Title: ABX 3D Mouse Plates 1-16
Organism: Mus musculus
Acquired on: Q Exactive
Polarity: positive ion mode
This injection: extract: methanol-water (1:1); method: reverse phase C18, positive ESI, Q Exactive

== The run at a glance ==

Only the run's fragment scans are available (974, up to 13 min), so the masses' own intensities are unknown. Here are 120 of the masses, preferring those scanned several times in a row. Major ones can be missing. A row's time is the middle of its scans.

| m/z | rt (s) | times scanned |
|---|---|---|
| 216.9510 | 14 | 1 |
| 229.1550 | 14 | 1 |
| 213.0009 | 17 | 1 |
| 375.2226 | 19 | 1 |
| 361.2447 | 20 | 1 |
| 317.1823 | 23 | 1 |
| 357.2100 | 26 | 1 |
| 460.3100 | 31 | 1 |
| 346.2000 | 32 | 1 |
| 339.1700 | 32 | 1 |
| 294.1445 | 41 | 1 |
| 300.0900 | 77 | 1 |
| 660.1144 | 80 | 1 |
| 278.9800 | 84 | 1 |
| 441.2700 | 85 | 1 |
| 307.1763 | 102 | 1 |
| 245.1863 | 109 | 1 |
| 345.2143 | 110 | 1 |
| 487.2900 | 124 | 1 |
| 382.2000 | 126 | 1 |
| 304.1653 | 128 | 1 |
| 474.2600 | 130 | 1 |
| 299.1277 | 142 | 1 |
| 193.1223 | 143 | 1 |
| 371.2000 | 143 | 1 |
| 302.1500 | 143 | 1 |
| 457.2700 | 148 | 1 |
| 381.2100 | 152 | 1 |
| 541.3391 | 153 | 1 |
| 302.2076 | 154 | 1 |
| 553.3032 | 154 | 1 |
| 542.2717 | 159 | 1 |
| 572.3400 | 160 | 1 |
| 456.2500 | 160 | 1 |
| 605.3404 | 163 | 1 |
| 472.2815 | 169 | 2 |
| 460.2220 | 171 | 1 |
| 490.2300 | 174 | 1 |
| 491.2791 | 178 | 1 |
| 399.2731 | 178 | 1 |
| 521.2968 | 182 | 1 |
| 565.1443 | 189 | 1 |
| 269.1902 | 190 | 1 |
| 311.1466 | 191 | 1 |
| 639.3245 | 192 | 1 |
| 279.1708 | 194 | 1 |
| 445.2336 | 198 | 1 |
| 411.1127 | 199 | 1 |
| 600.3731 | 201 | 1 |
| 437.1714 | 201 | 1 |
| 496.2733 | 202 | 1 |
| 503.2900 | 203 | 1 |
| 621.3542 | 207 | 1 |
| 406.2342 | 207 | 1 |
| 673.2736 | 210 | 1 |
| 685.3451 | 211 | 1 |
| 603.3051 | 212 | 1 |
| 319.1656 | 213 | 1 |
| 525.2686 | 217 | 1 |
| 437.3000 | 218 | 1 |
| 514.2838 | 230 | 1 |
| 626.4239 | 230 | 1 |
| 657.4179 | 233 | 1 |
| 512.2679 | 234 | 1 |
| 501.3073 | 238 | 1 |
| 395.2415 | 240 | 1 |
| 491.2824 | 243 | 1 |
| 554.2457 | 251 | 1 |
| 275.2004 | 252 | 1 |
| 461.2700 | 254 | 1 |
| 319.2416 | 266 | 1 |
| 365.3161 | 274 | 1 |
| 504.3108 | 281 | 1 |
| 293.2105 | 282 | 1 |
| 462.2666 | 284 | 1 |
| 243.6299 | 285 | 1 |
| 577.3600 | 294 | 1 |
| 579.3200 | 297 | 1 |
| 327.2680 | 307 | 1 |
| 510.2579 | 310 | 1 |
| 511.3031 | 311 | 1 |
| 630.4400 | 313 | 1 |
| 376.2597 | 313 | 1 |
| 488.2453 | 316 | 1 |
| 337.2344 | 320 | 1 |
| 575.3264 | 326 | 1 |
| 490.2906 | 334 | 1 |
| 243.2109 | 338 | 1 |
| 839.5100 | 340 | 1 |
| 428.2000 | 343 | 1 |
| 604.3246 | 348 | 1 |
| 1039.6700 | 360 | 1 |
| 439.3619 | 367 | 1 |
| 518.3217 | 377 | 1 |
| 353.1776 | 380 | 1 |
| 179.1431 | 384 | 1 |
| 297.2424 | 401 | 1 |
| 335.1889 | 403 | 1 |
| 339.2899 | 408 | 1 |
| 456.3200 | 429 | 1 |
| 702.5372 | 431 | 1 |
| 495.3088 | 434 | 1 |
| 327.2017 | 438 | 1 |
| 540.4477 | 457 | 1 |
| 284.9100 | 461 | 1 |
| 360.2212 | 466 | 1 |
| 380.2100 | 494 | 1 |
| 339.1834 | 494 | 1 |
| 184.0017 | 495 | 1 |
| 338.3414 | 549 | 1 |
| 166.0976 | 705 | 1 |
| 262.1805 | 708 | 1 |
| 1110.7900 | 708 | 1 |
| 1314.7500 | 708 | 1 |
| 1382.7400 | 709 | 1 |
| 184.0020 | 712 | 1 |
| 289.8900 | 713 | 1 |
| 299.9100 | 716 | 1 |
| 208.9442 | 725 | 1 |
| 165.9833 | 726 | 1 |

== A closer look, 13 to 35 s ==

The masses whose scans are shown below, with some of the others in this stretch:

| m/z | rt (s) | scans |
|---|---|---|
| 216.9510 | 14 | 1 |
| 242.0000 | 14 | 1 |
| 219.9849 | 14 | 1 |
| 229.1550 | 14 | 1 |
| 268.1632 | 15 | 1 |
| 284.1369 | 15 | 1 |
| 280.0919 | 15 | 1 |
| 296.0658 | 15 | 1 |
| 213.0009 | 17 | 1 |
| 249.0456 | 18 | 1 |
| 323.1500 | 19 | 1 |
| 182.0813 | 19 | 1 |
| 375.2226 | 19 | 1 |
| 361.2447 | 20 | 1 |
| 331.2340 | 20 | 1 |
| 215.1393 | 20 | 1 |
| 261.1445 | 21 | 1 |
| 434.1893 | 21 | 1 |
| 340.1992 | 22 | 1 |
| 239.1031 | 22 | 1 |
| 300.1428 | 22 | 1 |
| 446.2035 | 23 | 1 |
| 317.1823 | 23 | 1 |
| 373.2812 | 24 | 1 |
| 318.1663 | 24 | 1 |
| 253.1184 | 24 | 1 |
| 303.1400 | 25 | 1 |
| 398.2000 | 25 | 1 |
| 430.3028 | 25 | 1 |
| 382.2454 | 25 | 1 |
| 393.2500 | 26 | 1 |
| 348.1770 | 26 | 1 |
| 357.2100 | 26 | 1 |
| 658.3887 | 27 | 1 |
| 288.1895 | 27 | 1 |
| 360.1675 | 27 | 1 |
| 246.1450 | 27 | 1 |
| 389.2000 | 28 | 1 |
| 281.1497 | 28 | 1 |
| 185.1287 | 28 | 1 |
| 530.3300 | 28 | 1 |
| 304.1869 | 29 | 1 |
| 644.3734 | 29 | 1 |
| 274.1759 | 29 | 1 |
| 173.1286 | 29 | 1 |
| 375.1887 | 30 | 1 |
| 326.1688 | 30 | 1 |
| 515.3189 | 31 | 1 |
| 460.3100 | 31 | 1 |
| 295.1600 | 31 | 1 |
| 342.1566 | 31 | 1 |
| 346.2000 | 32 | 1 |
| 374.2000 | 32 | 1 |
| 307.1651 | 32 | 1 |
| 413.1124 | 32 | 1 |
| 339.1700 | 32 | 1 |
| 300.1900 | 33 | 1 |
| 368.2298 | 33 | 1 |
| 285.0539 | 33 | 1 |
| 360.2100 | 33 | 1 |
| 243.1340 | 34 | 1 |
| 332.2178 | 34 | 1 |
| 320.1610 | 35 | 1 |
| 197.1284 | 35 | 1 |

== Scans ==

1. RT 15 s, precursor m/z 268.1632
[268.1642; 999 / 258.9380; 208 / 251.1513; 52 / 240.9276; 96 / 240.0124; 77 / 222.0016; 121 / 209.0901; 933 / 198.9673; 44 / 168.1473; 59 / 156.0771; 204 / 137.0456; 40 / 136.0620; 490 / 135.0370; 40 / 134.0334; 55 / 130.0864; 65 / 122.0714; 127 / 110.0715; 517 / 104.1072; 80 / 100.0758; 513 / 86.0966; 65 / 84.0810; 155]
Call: Ion formula C11H23N3NaO3+; adduct and structure open. (p = 0.97). Likely class: Carboxylic acids and derivatives. Another ion of the same compound would help confirm this.
Annotated peaks: 268.1642: precursor; 209.0901: C8H14N2NaO3+ (loss of C3H9N); 168.1473: C7H19N3Na+; 156.0771: C6H10N3O2+; 130.0864: C6H12NO2+; 122.0714: C6H8N3+; 110.0715: C5H8N3+; 104.1072: C5H14NO+; 100.0758: C5H10NO+; 86.0966: C5H12N+; 84.0810: C5H10N+

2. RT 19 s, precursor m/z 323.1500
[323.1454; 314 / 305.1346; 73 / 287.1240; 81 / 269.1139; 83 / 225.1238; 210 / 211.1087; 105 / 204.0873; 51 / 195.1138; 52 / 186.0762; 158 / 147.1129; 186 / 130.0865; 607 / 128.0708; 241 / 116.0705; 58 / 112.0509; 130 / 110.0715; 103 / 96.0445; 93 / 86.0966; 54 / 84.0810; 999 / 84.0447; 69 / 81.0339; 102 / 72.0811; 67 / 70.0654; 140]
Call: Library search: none. Tentative formulas, best first: C18H19N4O2+, score 0.09. Low-mass fragments fit 147.1129 C6H15N2O2+, 130.0865 C6H12NO2+, 128.0708 C6H10NO2+, 116.0705 C5H10NO2+, 110.0715 C5H8N3+, 86.0966 C5H12N+, 84.0810 C5H10N+, 84.0447 C4H6NO+, 81.0339 C5H5O+, 72.0811 C4H10N+, 70.0654 C4H8N+.

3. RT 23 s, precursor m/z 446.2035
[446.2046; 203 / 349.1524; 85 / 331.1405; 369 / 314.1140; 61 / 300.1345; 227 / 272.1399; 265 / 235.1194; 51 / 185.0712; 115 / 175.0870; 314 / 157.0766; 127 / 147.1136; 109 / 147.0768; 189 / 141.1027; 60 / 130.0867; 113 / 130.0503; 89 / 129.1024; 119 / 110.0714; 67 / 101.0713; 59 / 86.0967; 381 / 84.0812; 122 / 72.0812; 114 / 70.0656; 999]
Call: Ion C21H28N5O6+, likely [M+H]+ of C21H27N5O6; structure open. (p = 0.97).
Annotated peaks: 446.2046: precursor; 331.1405: C16H19N4O4+; 314.1140: C16H16N3O4+; 300.1345: C16H18N3O3+; 272.1399: C15H18N3O2+; 235.1194: C11H15N4O2+; 185.0712: C11H9N2O+; 175.0870: C10H11N2O+; 157.0766: C10H9N2+; 147.1136: C6H15N2O2+; 147.0768: C5H11N2O3+; 141.1027: C7H13N2O+; 130.0867: C6H12NO2+; 130.0503: C5H8NO3+; 129.1024: C6H13N2O+; 110.0714: C5H8N3+; 101.0713: C4H9N2O+; 86.0967: C5H12N+; 84.0812: C5H10N+; 72.0812: C4H10N+; 70.0656: C4H8N+

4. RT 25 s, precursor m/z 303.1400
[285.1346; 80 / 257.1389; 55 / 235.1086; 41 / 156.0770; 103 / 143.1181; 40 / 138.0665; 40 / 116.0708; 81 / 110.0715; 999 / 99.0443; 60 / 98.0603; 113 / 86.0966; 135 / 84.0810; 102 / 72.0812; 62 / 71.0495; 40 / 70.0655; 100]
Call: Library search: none. Formula: undetermined. Low-mass fragments fit 156.0770 C6H10N3O2+, 110.0715 C5H8N3+, 99.0443 C5H7O2+, 98.0603 C5H8NO+, 86.0966 C5H12N+, 84.0810 C5H10N+, 72.0812 C4H10N+, 70.0655 C4H8N+.

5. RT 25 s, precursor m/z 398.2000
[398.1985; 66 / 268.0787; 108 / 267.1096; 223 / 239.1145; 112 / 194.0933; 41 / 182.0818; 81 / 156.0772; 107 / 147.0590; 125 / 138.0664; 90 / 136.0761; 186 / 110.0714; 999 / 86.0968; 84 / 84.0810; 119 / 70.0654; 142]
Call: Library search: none. Formula: undetermined. Low-mass fragments fit 136.0761 C8H10NO+, 110.0714 C5H8N3+, 86.0968 C5H12N+, 84.0810 C5H10N+, 70.0654 C4H8N+.

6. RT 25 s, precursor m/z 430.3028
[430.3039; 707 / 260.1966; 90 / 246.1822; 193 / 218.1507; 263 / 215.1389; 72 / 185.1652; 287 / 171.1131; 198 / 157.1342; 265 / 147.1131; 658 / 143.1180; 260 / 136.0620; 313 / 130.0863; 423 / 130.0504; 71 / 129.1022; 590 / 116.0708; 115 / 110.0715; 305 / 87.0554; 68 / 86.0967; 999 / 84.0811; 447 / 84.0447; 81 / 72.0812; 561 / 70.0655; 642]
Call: Tentatively CCC(C)C(N)C(=O)NC(C(=O)NC(C)C(=O)NC(CCCCN)C(=O)O)C(C)C or a related isomer (C20H39N5O5, [M+H]+). (p = 0.52). Likely class: Polypeptides.
Annotated peaks: 430.3039: precursor; 260.1966: C12H26N3O3+; 246.1822: C11H24N3O3+; 218.1507: C9H20N3O3+; 215.1389: C10H19N2O3+; 185.1652: C10H21N2O+; 171.1131: C8H15N2O2+; 157.1342: C8H17N2O+; 147.1131: C6H15N2O2+; 143.1180: C7H15N2O+; 136.0620: C5H6N5+; 130.0863: C6H12NO2+; 130.0504: C5H8NO3+; 129.1022: C6H13N2O+; 116.0708: C5H10NO2+; 110.0715: C5H8N3+; 87.0554: C3H7N2O+; 86.0967: C5H12N+; 84.0811: C5H10N+; 84.0447: C4H6NO+; 72.0812: C4H10N+; 70.0655: C4H8N+

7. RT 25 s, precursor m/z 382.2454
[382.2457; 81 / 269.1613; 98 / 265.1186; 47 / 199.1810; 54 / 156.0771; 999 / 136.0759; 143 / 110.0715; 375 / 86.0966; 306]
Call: Tentatively CCC(C)C(NC(=O)C(N)CC(C)C)C(=O)NC(Cc1cnc[nH]1)C(=O)O or a related isomer (C18H31N5O4, [M+H]+). (p = 0.52). Likely class: Polypeptides.
Annotated peaks: 382.2457: precursor; 269.1613: C12H21N4O3+; 265.1186: C13H17N2O4+; 199.1810: C11H23N2O+; 156.0771: C6H10N3O2+; 136.0759: C8H10NO+; 110.0715: C5H8N3+; 86.0966: C5H12N+

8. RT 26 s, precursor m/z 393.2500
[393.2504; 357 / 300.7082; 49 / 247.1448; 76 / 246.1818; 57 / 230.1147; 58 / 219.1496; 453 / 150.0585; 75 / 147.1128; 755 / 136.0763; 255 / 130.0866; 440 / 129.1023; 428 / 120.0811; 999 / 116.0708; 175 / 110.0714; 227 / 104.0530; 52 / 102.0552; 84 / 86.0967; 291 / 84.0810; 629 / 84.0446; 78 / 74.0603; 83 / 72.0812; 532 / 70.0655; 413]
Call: Tentatively phenylalanylvalyllysine, CC(C)C(NC(=O)C(N)Cc1ccccc1)C(=O)NC(CCCCN)C(=O)O or a related isomer (C20H32N4O4, [M+H]+). (p = 0.52). Likely class: Polypeptides.
Annotated peaks: 393.2504: precursor; 247.1448: C14H19N2O2+; 246.1818: C11H24N3O3+; 230.1147: C9H16N3O4+; 219.1496: C13H19N2O+; 147.1128: C6H15N2O2+; 136.0763: C8H10NO+; 130.0866: C6H12NO2+; 129.1023: C6H13N2O+; 120.0811: C8H10N+; 116.0708: C5H10NO2+; 110.0714: C5H8N3+; 102.0552: C4H8NO2+; 86.0967: C5H12N+; 84.0810: C5H10N+; 84.0446: C4H6NO+; 74.0603: C3H8NO+; 72.0812: C4H10N+; 70.0655: C4H8N+
Candidates for C20H32N4O4 [M+H]+, with the chance of each: phenylalanylvalyllysine, CC(C)C(NC(=O)C(N)Cc1ccccc1)C(=O)NC(CCCCN)C(=O)O, p=11%; valylphenylalanyllysine, CC(C)C(N)C(=O)NC(Cc1ccccc1)C(=O)NC(CCCCN)C(=O)O, p=4%; something else, p=85%

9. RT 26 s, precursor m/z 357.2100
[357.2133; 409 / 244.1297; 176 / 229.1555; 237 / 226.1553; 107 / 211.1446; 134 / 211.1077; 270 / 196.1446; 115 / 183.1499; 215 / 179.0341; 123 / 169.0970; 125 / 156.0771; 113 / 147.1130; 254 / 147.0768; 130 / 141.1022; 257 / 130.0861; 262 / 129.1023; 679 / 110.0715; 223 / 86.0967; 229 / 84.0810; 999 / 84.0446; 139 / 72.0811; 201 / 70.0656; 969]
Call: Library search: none. Formula: undetermined. Low-mass fragments fit 147.1130 C6H15N2O2+, 147.0768 C5H11N2O3+, 86.0967 C5H12N+, 84.0810 C5H10N+, 84.0446 C4H6NO+, 72.0811 C4H10N+, 70.0656 C4H8N+.

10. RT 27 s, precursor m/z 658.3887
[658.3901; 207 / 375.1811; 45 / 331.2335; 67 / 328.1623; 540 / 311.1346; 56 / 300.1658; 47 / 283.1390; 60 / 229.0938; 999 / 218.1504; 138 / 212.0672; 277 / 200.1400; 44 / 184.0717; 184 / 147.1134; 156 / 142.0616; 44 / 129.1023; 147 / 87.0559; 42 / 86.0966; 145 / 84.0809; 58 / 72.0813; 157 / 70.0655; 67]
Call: Ion C28H52N9O9+, likely [M+H]+ of C28H51N9O9; structure open. (p = 0.85). Likely class: Polypeptides. A better scan would help confirm this.
Annotated peaks: 658.3901: precursor; 375.1811: C21H27O6+; 331.2335: C15H31N4O4+; 283.1390: C11H23O8+; 218.1504: C9H20N3O3+; 200.1400: C9H18N3O2+; 184.0717: C7H10N3O3+; 147.1134: C6H15N2O2+; 142.0616: C5H8N3O2+; 129.1023: C6H13N2O+; 87.0559: C3H7N2O+; 86.0966: C5H12N+; 84.0809: C5H10N+; 72.0813: C4H10N+; 70.0655: C4H8N+

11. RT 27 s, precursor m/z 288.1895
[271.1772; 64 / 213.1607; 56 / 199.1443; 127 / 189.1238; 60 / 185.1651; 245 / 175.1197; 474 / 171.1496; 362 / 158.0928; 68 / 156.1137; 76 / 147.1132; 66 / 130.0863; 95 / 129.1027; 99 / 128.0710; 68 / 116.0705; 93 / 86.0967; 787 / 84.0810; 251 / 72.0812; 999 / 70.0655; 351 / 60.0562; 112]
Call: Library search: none. Formula: undetermined. Low-mass fragments fit 147.1132 C6H15N2O2+, 86.0967 C5H12N+, 84.0810 C5H10N+, 72.0812 C4H10N+, 70.0655 C4H8N+.

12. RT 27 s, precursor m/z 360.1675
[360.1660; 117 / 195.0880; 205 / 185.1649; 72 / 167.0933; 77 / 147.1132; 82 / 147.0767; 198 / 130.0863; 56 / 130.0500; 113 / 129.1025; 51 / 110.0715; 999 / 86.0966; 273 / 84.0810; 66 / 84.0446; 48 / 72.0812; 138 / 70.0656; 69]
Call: Ion formula C17H22N5O4+; adduct and structure open. Another ion of the same compound would help confirm this. (p = 0.94).
Annotated peaks: 360.1660: precursor; 195.0880: C8H11N4O2+; 167.0933: C7H11N4O+; 147.1132: C6H15N2O2+; 147.0767: C5H11N2O3+; 130.0863: C6H12NO2+; 130.0500: C5H8NO3+; 129.1025: C6H13N2O+; 110.0715: C5H8N3+; 86.0966: C5H12N+; 84.0810: C5H10N+; 84.0446: C4H6NO+; 72.0812: C4H10N+; 70.0656: C4H8N+

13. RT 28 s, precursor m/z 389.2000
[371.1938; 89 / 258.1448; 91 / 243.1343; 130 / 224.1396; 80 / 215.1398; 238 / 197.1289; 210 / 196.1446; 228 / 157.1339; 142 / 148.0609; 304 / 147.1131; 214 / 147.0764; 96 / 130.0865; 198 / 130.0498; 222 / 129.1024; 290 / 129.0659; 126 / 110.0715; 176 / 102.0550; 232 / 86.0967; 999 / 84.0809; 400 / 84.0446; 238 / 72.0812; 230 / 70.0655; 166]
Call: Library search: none. Formula: undetermined. Low-mass fragments fit 157.1339 C8H17N2O+, 147.1131 C6H15N2O2+, 147.0764 C5H11N2O3+, 130.0865 C6H12NO2+, 130.0498 C5H8NO3+, 129.0659 C5H9N2O2+, 110.0715 C5H8N3+, 102.0550 C4H8NO2+, 86.0967 C5H12N+, 84.0809 C5H10N+, 84.0446 C4H6NO+, 72.0812 C4H10N+, 70.0655 C4H8N+.

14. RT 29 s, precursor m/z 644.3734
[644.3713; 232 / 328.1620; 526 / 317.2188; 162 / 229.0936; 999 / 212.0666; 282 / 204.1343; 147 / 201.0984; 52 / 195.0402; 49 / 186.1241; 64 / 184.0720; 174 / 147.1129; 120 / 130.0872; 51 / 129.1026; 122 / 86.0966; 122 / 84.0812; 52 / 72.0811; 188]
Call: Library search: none. Formula: undetermined. Low-mass fragments fit 147.1129 C6H15N2O2+, 130.0872 C6H12NO2+, 129.1026 C6H13N2O+, 86.0966 C5H12N+, 84.0812 C5H10N+, 72.0811 C4H10N+.

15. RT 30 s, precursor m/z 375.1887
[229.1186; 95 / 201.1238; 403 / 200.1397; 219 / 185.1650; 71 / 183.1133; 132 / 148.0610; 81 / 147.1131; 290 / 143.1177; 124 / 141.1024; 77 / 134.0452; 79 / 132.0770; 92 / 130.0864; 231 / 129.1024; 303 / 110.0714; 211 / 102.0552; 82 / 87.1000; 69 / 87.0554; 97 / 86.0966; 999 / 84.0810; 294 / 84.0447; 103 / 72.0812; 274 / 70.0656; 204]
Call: Ion C15H27N4O7+, likely [M+H]+ of C15H26N4O7; structure open. (p = 0.83).
Annotated peaks: 229.1186: C10H17N2O4+; 201.1238: C9H17N2O3+; 200.1397: C9H18N3O2+; 185.1650: C10H21N2O+; 183.1133: C9H15N2O2+; 148.0610: C5H10NO4+; 147.1131: C6H15N2O2+; 143.1177: C7H15N2O+; 141.1024: C7H13N2O+; 134.0452: C4H8NO4+; 132.0770: C4H10N3O2+; 130.0864: C6H12NO2+; 129.1024: C6H13N2O+; 110.0714: C5H8N3+; 102.0552: C4H8NO2+; 87.0554: C3H7N2O+; 86.0966: C5H12N+; 84.0810: C5H10N+; 84.0447: C4H6NO+; 72.0812: C4H10N+; 70.0656: C4H8N+

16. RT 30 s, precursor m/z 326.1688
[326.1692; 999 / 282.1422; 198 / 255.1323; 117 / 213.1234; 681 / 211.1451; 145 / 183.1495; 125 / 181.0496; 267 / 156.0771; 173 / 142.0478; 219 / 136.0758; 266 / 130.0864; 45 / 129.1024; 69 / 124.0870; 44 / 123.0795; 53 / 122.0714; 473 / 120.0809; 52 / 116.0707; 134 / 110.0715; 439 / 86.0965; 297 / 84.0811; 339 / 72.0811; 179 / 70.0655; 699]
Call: Ion C13H25N3NaO5+, likely [M+Na]+ of C13H25N3O5; structure open. (p = 0.77).
Annotated peaks: 326.1692: precursor; 282.1422: C11H21N3NaO4+ (loss of C2H4O); 255.1323: C10H20N2NaO4+ (loss of C3H5NO); 213.1234: C10H17N2O3+; 211.1451: C11H19N2O2+; 183.1495: C10H19N2O+; 156.0771: C6H10N3O2+; 142.0478: C4H9NNaO3+; 136.0758: C8H10NO+; 130.0864: C6H12NO2+; 129.1024: C6H13N2O+; 124.0870: C6H10N3+; 122.0714: C6H8N3+; 120.0809: C8H10N+; 116.0707: C5H10NO2+; 110.0715: C5H8N3+; 86.0965: C5H12N+; 84.0811: C5H10N+; 72.0811: C4H10N+; 70.0655: C4H8N+

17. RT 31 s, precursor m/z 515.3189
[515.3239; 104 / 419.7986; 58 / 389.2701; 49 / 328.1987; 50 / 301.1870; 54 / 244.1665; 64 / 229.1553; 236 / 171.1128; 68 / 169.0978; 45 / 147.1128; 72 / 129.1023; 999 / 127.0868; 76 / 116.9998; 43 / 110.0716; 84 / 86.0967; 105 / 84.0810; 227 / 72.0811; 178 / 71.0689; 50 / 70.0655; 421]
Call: Best ion formula, uncertain: C23H43N6O7+. Another ion of the same compound would help confirm this. (p = 0.79).
Annotated peaks: 515.3239: precursor; 328.1987: C14H26N5O4+; 301.1870: C13H25N4O4+; 244.1665: C11H22N3O3+; 229.1553: C11H21N2O3+; 171.1128: C8H15N2O2+; 169.0978: C8H13N2O2+; 147.1128: C6H15N2O2+; 129.1023: C6H13N2O+; 127.0868: C6H11N2O+; 110.0716: C5H8N3+; 86.0967: C5H12N+; 84.0810: C5H10N+; 72.0811: C4H10N+; 70.0655: C4H8N+

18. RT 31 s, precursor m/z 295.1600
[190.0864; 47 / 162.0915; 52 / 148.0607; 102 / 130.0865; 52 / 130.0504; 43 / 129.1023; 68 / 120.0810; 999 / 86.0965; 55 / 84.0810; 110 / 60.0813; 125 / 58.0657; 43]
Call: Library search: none. Formula: undetermined. Low-mass fragments fit 130.0865 C6H12NO2+, 120.0810 C8H10N+, 86.0965 C5H12N+, 84.0810 C5H10N+, 60.0813 C3H10N+.

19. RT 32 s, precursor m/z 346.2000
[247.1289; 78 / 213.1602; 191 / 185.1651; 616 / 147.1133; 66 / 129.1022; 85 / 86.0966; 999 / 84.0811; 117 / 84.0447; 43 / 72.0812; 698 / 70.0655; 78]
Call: Ion C15H28N3O6+, likely [M+H]+ of C15H27N3O6; structure open. (p = 0.99).
Annotated peaks: 247.1289: C10H19N2O5+ (loss of C5H9NO); 213.1602: C11H21N2O2+; 185.1651: C10H21N2O+; 147.1133: C6H15N2O2+; 129.1022: C6H13N2O+; 86.0966: C5H12N+; 84.0811: C5H10N+; 84.0447: C4H6NO+; 72.0812: C4H10N+; 70.0655: C4H8N+
Candidates for C15H27N3O6 [M+H]+, with the chance of each: Val-Leu-Asp, CC(C)CC(NC(=O)C(N)C(C)C)C(=O)NC(CC(=O)O)C(=O)O, p=11%; Val-Ile-Asp, CCC(C)C(NC(=O)C(N)C(C)C)C(=O)NC(CC(=O)O)C(=O)O, p=5%; Leu-Val-Asp, CC(C)CC(N)C(=O)NC(C(=O)NC(CC(=O)O)C(=O)O)C(C)C, p=3%; something else, p=81%

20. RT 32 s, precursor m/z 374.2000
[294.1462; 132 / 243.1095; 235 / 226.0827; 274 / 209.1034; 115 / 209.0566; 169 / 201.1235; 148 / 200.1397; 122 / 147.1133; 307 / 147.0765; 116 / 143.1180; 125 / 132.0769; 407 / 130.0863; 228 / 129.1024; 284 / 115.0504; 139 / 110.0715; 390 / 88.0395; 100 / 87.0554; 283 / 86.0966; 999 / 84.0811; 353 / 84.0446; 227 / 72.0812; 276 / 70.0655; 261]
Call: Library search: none. Formula: undetermined. Low-mass fragments fit 147.1133 C6H15N2O2+, 147.0765 C5H11N2O3+, 115.0504 C4H7N2O2+, 110.0715 C5H8N3+, 88.0395 C3H6NO2+, 87.0554 C3H7N2O+, 86.0966 C5H12N+, 84.0811 C5H10N+, 84.0446 C4H6NO+, 72.0812 C4H10N+, 70.0655 C4H8N+.

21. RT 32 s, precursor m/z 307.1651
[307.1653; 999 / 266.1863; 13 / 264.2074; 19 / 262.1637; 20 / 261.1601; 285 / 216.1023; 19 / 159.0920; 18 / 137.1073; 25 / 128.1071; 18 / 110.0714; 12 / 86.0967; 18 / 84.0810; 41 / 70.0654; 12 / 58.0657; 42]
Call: Ion formula C16H23N2O4+; adduct and structure open. (p = 0.99).
Annotated peaks: 307.1653: precursor; 261.1601: C15H21N2O2+ (loss of CH2O2); 216.1023: C13H14NO2+ (loss of C3H9NO2); 159.0920: C10H11N2+; 137.1073: C8H13N2+; 128.1071: C7H14NO+; 86.0967: C5H12N+; 84.0810: C5H10N+; 70.0654: C4H8N+; 58.0657: C3H8N+

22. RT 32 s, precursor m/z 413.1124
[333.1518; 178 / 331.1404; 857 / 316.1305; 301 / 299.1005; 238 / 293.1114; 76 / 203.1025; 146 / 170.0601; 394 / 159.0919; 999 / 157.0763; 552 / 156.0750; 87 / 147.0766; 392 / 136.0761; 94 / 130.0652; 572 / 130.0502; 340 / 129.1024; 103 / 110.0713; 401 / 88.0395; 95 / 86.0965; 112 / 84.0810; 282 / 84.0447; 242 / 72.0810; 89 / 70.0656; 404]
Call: Ion C16H21N4O7S+, likely [M+H]+ of C16H20N4O7S; structure open. (p = 0.78). Likely class: Carboxylic acids and derivatives.
Annotated peaks: 331.1404: C16H19N4O4+ (loss of H2O3S); 316.1305: C16H18N3O4+ (loss of H3NO3S); 203.1025: C8H15N2O4+; 159.0919: C10H11N2+; 157.0763: C10H9N2+; 147.0766: C5H11N2O3+; 136.0761: C8H10NO+; 130.0652: C9H8N+; 130.0502: C5H8NO3+; 129.1024: C6H13N2O+; 110.0713: C5H8N3+; 88.0395: C3H6NO2+; 86.0965: C5H12N+; 84.0810: C5H10N+; 84.0447: C4H6NO+; 72.0810: C4H10N+; 70.0656: C4H8N+
Candidates for C16H20N4O7S [M+H]+, with the chance of each: NC(=O)CCC(NC(=O)C(Cc1c[nH]c2ccccc12)NS(=O)(=O)O)C(=O)O (in silico), p=15%; NC(=O)CCC(NC(=O)C(N)Cc1cn(S(=O)(=O)O)c2ccccc12)C(=O)O (in silico), p=3%; something else, p=82%

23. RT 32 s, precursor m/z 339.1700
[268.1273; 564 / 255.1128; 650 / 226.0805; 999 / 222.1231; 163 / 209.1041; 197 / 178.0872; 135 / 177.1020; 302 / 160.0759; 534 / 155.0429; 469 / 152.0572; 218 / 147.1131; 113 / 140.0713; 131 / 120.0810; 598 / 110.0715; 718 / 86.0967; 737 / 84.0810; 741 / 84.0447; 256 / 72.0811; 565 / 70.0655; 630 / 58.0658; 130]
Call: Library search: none. Formula: undetermined. Low-mass fragments fit 147.1131 C6H15N2O2+, 140.0713 C7H10NO2+, 120.0810 C8H10N+, 86.0967 C5H12N+, 84.0810 C5H10N+, 84.0447 C4H6NO+, 72.0811 C4H10N+, 70.0655 C4H8N+, 58.0658 C3H8N+.

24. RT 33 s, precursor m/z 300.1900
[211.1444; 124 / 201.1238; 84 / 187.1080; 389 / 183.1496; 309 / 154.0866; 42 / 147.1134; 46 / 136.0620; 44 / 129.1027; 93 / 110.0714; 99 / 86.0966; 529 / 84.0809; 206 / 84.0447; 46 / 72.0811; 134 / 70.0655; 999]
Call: Ion C14H26N3O4+, likely [M+H]+ of C14H25N3O4; structure open. (p = 0.96).
Annotated peaks: 211.1444: C11H19N2O2+ (loss of C3H7NO2); 201.1238: C9H17N2O3+ (loss of C5H9NO); 187.1080: C8H15N2O3+; 183.1496: C10H19N2O+; 154.0866: C8H12NO2+; 147.1134: C6H15N2O2+; 129.1027: C6H13N2O+; 110.0714: C5H8N3+; 86.0966: C5H12N+; 84.0809: C5H10N+; 84.0447: C4H6NO+; 72.0811: C4H10N+; 70.0655: C4H8N+
Candidates for C14H25N3O4 [M+H]+, with the chance of each: Ile-Pro-Ala, CCC(C)C(N)C(=O)N1CCCC1C(=O)NC(C)C(=O)O, p=16%; Leu-Pro-Ala, CC(C)CC(N)C(=O)N1CCCC1C(=O)NC(C)C(=O)O, p=11%; something else, p=73%

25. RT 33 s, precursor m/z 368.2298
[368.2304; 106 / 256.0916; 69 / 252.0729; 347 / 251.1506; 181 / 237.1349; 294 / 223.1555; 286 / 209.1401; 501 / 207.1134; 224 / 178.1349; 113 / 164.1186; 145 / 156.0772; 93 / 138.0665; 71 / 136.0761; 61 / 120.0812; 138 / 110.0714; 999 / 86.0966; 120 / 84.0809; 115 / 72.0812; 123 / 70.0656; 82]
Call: Ion C17H30N5O4+, likely [M+H]+ of C17H29N5O4; structure open. (p = 0.96).
Annotated peaks: 368.2304: precursor; 251.1506: C12H19N4O2+; 237.1349: C11H17N4O2+; 223.1555: C11H19N4O+; 209.1401: C10H17N4O+; 207.1134: C11H15N2O2+; 178.1349: C10H16N3+; 164.1186: C9H14N3+; 156.0772: C6H10N3O2+; 138.0665: C6H8N3O+; 136.0761: C8H10NO+; 120.0812: C8H10N+; 110.0714: C5H8N3+; 86.0966: C5H12N+; 84.0809: C5H10N+; 72.0812: C4H10N+; 70.0656: C4H8N+
Candidates for C17H29N5O4 [M+H]+, with the chance of each: CCC(C)C(NC(=O)C(NC(=O)C(N)Cc1cnc[nH]1)C(C)C)C(=O)O, p=17%; CC(C)CC(NC(=O)C(NC(=O)C(N)Cc1cnc[nH]1)C(C)C)C(=O)O, p=6%; something else, p=77%

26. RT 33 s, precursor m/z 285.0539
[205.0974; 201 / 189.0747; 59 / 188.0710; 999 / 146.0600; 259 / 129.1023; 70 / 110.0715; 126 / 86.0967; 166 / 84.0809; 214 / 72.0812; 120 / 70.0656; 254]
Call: Likely 3-(1H-indol-3-yl)-2-(sulfoamino)propanoic acid, O=C(O)C(Cc1c[nH]c2ccccc12)NS(=O)(=O)O (C11H12N2O5S, [M+H]+). (p = 0.73).
Annotated peaks: 205.0974: C11H13N2O2+ (piece *NC(Cc1c[nH]c2ccccc12)C(=O)O); 188.0710: C11H10NO2+ (piece *C(Cc1c[nH]c2ccccc12)C(=O)O); 146.0600: C9H8NO+; 84.0809: C5H10N+; 70.0656: C4H8N+
Candidates for C11H12N2O5S [M+H]+, with the chance of each: 3-(1H-indol-3-yl)-2-(sulfoamino)propanoic acid, O=C(O)C(Cc1c[nH]c2ccccc12)NS(=O)(=O)O, p=73%; something else, p=27%

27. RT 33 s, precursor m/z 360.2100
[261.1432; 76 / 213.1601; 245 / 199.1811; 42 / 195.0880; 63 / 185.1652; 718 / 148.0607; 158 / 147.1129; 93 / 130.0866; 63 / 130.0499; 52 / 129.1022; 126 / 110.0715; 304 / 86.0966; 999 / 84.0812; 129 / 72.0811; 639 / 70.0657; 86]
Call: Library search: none. Formula: undetermined. Low-mass fragments fit 147.1129 C6H15N2O2+, 130.0866 C6H12NO2+, 130.0499 C5H8NO3+, 86.0966 C5H12N+, 84.0812 C5H10N+, 72.0811 C4H10N+, 70.0657 C4H8N+.

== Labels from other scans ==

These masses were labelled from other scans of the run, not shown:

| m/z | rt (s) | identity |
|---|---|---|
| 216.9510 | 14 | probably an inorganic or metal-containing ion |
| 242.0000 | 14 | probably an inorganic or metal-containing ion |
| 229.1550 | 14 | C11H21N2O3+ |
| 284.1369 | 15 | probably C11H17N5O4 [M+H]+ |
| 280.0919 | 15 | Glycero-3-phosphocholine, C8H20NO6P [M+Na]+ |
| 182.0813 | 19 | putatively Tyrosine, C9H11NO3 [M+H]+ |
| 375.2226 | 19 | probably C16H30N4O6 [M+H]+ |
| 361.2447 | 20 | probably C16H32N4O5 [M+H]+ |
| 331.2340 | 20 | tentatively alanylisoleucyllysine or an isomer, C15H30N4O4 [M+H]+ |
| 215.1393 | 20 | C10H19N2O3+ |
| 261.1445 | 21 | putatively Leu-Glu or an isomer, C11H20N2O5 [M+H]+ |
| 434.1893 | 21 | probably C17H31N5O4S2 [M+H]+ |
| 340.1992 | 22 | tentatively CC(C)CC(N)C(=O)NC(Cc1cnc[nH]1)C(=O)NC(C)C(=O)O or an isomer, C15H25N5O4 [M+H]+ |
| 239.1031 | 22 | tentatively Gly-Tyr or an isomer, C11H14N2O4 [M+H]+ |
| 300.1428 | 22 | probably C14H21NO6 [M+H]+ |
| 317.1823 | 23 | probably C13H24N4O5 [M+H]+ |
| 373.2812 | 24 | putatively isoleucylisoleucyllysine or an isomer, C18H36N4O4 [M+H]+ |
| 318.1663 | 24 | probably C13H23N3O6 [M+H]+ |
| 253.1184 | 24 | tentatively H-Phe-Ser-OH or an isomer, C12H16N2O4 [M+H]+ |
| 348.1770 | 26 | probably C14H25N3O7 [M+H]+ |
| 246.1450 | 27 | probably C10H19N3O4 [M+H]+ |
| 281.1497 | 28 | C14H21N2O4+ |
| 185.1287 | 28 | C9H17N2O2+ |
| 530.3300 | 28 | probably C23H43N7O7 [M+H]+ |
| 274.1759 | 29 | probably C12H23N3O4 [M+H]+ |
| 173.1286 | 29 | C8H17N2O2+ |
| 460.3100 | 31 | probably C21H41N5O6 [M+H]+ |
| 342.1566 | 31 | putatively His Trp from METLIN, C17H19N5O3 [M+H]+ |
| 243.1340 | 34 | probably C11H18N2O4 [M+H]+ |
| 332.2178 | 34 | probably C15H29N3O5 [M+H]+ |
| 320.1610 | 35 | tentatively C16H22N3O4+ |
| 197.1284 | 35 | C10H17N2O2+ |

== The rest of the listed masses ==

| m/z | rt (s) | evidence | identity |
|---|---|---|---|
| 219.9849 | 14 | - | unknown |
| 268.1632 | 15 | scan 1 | probably C11H23N3NaO3+ |
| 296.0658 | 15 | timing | probably [M+K]+ of the molecule that gives 280.0919 (Glycero-3-phosphocholine) |
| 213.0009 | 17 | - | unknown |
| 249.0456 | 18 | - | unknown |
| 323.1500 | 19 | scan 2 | unknown |
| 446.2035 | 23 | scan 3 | probably C21H27N5O6 [M+H]+ |
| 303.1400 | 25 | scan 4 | unknown |
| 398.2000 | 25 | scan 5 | unknown |
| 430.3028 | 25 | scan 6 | tentatively CCC(C)C(N)C(=O)NC(C(=O)NC(C)C(=O)NC(CCCCN)C(=O)O)C(C)C or an isomer, C20H39N5O5 [M+H]+ |
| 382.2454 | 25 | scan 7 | tentatively CCC(C)C(NC(=O)C(N)CC(C)C)C(=O)NC(Cc1cnc[nH]1)C(=O)O or an isomer, C18H31N5O4 [M+H]+ |
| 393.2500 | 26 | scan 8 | tentatively phenylalanylvalyllysine or an isomer, C20H32N4O4 [M+H]+ |
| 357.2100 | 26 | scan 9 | unknown |
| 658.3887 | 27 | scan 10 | probably C28H51N9O9 [M+H]+ |
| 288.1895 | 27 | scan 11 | unknown |
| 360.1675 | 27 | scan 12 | probably C17H22N5O4+ |
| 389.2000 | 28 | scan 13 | unknown |
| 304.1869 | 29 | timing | probably [M+H]+ of the molecule that gives 326.1688 (C13H25N3O5) |
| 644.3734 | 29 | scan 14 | unknown |
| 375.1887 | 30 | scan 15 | probably C15H26N4O7 [M+H]+ |
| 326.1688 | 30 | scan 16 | probably C13H25N3O5 [M+Na]+ |
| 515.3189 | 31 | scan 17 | tentatively C23H43N6O7+ |
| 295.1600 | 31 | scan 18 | unknown |
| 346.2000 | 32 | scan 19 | probably C15H27N3O6 [M+H]+ |
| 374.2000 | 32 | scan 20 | unknown |
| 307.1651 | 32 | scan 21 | C16H23N2O4+ |
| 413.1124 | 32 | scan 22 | probably C16H20N4O7S [M+H]+ |
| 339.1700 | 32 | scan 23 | unknown |
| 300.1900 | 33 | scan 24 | probably C14H25N3O4 [M+H]+ |
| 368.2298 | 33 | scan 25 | probably C17H29N5O4 [M+H]+ |
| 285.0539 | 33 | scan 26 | likely 3-(1H-indol-3-yl)-2-(sulfoamino)propanoic acid, C11H12N2O5S [M+H]+ |
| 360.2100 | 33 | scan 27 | unknown |

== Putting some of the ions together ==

- At 15 s, 2 masses probably come from one molecule, Glycero-3-phosphocholine (C8H20NO6P): 280.0919 [M+Na]+ and 296.0658 [M+K]+.
- At 30 s, 2 masses probably come from one molecule, C13H25N3O5: 326.1688 [M+Na]+ and 304.1869 [M+H]+.